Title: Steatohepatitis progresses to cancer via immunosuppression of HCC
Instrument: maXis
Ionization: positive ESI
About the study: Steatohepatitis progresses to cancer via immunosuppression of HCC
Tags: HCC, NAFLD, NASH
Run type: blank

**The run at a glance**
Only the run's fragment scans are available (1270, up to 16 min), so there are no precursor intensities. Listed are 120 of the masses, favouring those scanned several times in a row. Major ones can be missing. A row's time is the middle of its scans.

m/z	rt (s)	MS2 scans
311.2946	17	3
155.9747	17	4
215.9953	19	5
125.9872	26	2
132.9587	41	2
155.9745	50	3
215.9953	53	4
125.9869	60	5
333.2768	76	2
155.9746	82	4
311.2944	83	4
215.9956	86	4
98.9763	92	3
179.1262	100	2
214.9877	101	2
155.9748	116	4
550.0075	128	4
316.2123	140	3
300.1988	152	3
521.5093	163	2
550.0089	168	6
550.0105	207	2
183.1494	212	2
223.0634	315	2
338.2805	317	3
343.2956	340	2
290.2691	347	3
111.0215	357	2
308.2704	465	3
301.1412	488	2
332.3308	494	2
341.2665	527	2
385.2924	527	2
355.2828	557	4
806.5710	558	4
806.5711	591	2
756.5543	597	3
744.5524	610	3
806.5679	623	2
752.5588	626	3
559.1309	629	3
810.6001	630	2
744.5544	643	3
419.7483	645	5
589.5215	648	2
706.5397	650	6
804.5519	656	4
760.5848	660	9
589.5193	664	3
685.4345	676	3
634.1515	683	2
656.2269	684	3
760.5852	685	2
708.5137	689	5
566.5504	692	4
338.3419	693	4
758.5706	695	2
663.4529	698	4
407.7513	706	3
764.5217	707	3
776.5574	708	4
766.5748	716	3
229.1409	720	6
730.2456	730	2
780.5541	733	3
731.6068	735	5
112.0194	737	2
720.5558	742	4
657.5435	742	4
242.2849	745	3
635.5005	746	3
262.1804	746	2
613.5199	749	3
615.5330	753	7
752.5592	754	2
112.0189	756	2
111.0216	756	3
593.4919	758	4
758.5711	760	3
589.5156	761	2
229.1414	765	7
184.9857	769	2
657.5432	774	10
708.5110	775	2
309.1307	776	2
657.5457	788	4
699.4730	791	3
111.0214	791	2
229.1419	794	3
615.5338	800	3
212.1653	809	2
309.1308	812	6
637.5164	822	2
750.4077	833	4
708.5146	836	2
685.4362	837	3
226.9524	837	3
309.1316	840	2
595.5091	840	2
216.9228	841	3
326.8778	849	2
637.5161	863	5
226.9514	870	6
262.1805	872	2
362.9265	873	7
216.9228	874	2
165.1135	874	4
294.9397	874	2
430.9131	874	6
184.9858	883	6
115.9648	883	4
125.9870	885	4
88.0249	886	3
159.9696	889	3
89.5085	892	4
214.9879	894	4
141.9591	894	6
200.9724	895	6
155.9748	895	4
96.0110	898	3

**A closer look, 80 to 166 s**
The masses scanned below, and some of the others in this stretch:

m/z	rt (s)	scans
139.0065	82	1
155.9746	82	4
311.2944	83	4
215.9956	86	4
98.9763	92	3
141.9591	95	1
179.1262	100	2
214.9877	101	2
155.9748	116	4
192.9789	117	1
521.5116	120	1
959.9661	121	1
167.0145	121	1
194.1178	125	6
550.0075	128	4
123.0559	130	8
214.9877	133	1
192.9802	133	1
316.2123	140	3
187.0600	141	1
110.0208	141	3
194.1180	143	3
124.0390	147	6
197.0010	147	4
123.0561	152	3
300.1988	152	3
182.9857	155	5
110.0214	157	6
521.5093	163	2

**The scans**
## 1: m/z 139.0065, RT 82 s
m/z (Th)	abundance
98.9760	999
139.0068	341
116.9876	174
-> Best ion formula, uncertain: C3H7O4S+. Estimated probability 0.64.
Possible structures for C3H6O4S [M+H]+ (probability):
1,3,2-dioxathiane 2,2-dioxide, O=S1(=O)OCCCO1 (0.06)
2-oxopropane-1-sulfonic acid, CC(=O)CS(=O)(=O)O (0.05)
other (0.89)
Peak assignments:
139.0068 precursor
98.9760 H3O4S+ (loss of C3H4)

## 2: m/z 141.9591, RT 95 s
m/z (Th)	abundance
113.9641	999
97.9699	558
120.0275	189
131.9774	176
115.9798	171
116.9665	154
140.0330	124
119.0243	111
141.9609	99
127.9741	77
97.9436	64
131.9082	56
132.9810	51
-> Reads as inorganic or metal-containing ion. Estimated probability 0.80.

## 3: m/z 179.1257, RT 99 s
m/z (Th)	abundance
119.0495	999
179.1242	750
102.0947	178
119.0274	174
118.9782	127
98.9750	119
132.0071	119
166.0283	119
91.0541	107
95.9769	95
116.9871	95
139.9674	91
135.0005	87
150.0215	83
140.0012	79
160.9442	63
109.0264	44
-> Best ion formula, uncertain: C11H16NO+. What was isolated is the M+1 isotope of that ion. Estimated probability 0.71.

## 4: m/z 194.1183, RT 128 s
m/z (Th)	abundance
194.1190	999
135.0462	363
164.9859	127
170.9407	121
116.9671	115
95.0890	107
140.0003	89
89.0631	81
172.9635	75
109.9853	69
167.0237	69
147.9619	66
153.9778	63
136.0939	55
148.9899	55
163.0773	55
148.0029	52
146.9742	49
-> Best ion formula, uncertain: C11H16NO2+. This scan alone may not settle the call.

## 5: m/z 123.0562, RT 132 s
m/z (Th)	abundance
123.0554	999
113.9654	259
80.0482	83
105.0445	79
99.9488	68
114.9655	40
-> Best ion formula, uncertain: C6H7N2O+. This scan alone may not settle the call.

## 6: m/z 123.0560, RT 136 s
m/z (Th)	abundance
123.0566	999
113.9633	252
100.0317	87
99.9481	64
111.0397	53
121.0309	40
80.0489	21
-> Best ion formula, uncertain: C6H7N2O+.

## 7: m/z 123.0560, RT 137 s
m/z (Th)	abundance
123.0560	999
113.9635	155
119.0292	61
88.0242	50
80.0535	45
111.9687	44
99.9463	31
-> Best ion formula, uncertain: C6H7N2O+. This scan alone may not settle the call.

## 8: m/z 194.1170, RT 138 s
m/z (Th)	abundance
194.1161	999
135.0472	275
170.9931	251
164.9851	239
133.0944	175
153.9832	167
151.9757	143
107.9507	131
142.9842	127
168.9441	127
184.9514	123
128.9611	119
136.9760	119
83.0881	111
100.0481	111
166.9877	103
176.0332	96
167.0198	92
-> Best ion formula, uncertain: C11H16NO2+. This scan alone may not settle the call. Much of the strong signal is not assigned to this ion.

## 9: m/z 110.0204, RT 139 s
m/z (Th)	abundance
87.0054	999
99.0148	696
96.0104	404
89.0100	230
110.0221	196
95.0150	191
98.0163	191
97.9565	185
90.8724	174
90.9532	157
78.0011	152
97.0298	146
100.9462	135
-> Reads as inorganic or metal-containing ion. This scan alone may not settle the call. Estimated probability 0.80.

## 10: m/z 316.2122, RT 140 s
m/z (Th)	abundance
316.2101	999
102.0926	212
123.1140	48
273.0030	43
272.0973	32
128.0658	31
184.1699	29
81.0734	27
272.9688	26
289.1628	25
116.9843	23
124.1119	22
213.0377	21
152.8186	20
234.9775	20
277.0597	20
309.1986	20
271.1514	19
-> C16H30NO5+; most likely C16H29NO5 as [M+H]+. No structure assigned. This scan alone may not settle the call. Estimated probability 0.83.
Possible structures for C16H29NO5 [M+H]+ (probability):
COC(=O)CCC(=O)OCCN1C(C)(C)CC(O)CC1(C)C (0.09)
CC1(C)CC(OC(=O)CCCC(=O)O)CC(C)(C)N1CCO (in silico) (0.03)
other (0.88)
Peak assignments:
316.2101 precursor
271.1514 C14H23O5+ (loss of C2H7N)
184.1699 C11H22NO+ (loss of C5H8O4)
124.1119 C8H14N+ (loss of C8H16O5)
102.0926 C5H12NO+

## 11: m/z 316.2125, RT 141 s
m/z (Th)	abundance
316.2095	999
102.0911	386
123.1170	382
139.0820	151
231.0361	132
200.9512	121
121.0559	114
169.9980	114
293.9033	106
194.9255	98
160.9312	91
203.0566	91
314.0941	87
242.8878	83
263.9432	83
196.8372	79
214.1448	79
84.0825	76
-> Composition C16H30NO5+; not identified further. This scan alone may not settle the call.

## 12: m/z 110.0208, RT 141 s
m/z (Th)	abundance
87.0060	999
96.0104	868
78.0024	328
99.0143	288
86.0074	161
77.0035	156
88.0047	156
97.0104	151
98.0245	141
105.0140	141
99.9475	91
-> Not annotated.

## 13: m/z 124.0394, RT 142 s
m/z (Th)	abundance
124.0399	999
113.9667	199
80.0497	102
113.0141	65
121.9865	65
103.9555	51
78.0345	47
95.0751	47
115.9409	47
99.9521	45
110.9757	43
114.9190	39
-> Best ion formula, uncertain: C6H6NO2+.

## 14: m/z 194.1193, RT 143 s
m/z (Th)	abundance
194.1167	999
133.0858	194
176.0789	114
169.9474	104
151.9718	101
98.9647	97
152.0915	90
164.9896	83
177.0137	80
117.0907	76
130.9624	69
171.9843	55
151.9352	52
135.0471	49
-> Best ion formula, uncertain: C11H16NO2+. This scan alone may not settle the call.

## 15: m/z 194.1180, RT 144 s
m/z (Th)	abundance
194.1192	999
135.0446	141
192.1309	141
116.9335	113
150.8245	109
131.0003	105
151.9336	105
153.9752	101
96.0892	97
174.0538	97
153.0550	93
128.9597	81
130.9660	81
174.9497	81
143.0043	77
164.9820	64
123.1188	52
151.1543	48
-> Composition C11H16NO2+; not identified further. This scan alone may not settle the call.

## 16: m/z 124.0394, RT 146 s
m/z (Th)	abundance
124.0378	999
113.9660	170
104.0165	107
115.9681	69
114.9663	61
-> Composition C6H6NO2+; not identified further. This scan alone may not settle the call.

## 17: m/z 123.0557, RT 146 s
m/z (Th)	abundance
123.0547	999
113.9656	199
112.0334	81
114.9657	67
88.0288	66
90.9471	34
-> Best ion formula, uncertain: C6H7N2O+. This scan alone may not settle the call.

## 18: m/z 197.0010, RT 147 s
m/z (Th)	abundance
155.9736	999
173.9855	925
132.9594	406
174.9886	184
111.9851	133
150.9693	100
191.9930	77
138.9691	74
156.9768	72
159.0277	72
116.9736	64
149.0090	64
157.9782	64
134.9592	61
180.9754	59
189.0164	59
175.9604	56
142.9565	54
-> Reads as inorganic or metal-containing ion. Estimated probability 0.80.

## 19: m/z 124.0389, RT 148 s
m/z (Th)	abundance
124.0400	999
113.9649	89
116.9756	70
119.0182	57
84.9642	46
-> Composition C6H6NO2+; not identified further. This scan alone may not settle the call.

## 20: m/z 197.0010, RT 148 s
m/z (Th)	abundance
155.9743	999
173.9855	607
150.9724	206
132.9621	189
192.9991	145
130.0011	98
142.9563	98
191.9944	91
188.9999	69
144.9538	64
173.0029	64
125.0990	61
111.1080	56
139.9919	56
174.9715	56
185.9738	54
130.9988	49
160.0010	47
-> Reads as inorganic or metal-containing ion. Estimated probability 0.80.

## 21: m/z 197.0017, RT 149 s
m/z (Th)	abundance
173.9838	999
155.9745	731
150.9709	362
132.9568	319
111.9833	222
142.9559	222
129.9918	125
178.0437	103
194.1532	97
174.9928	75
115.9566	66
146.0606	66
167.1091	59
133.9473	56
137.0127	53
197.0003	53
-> Reads as inorganic or metal-containing ion. Estimated probability 0.80.

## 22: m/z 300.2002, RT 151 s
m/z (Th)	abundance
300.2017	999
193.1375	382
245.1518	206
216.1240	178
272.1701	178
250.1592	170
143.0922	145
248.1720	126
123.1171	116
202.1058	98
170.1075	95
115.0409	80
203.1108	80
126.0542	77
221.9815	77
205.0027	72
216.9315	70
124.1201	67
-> Neutral losses: C2H4 to 272.1701.

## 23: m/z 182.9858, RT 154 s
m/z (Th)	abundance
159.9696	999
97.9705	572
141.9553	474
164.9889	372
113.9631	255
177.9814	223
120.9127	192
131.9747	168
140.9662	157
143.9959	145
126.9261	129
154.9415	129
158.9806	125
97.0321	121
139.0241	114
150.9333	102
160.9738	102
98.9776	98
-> Reads as inorganic or metal-containing ion. This scan alone may not settle the call. Estimated probability 0.78.

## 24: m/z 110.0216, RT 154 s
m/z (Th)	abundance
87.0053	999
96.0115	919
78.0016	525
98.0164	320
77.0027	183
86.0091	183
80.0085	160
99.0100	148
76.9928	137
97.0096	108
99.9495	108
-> Reads as inorganic or metal-containing ion. Estimated probability 0.81.

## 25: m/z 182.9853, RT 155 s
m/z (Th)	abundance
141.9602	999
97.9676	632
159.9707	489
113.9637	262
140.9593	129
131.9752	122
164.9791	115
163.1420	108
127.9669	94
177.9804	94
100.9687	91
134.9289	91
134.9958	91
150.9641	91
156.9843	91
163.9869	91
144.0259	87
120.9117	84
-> Reads as inorganic or metal-containing ion. Estimated probability 0.80.

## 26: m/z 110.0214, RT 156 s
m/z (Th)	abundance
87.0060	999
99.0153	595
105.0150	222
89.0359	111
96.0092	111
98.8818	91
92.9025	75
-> No annotation.

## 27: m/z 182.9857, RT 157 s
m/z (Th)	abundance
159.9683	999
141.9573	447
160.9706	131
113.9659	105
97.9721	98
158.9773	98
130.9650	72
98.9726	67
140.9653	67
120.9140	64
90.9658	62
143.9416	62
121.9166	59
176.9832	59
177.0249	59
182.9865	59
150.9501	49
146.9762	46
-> Reads as inorganic or metal-containing ion. Estimated probability 0.80.

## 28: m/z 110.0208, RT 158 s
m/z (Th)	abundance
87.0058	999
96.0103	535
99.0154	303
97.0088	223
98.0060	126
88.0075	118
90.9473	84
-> Reads as inorganic or metal-containing ion. This scan alone may not settle the call. Estimated probability 0.89.

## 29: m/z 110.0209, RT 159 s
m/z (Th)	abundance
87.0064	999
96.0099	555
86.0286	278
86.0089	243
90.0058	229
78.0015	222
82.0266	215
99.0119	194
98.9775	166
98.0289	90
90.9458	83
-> Reads as inorganic or metal-containing ion. This scan alone may not settle the call. Estimated probability 0.88.

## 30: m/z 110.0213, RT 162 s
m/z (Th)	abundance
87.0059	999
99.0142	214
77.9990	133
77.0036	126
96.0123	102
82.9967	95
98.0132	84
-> Reads as inorganic or metal-containing ion. This scan alone may not settle the call. Estimated probability 0.90.

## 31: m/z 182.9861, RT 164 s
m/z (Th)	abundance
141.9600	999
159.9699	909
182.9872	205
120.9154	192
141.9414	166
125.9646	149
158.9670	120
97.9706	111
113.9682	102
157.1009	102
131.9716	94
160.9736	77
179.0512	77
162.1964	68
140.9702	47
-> Reads as inorganic or metal-containing ion. This scan alone may not settle the call. Estimated probability 0.78.

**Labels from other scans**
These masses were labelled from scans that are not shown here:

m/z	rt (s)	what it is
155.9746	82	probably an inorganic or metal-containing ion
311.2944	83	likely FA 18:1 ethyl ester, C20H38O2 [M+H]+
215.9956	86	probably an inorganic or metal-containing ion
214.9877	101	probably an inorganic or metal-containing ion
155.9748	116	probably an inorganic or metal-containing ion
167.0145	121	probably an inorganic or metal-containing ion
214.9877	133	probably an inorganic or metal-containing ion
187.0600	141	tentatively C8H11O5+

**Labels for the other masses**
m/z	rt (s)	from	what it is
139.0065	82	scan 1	tentatively C3H7O4S+
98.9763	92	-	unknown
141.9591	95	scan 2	probably an inorganic or metal-containing ion
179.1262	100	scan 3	perhaps an isotope peak of C11H16NO+
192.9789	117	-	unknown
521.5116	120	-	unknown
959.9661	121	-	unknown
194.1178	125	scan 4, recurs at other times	tentatively C11H16NO2+ (perhaps background, or a peak's tail)
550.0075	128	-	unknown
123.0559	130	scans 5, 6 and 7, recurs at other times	tentatively C6H7N2O+ (perhaps background, or a peak's tail)
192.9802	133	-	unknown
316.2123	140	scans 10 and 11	probably C16H29NO5 [M+H]+
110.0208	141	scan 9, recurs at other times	probably an inorganic or metal-containing ion (perhaps background, or a peak's tail)
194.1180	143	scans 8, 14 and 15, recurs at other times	tentatively C11H16NO2+ (the spectrum may be mixed) (perhaps background, or a peak's tail)
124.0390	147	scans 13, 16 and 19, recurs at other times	tentatively C6H6NO2+ (perhaps background, or a peak's tail)
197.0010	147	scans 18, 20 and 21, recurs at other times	probably an inorganic or metal-containing ion (perhaps background, or a peak's tail)
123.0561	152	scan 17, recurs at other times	tentatively C6H7N2O+ (perhaps background, or a peak's tail)
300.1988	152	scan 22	unknown
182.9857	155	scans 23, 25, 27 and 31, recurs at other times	probably an inorganic or metal-containing ion (perhaps background, or a peak's tail)
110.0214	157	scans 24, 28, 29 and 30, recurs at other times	probably an inorganic or metal-containing ion (perhaps background, or a peak's tail)
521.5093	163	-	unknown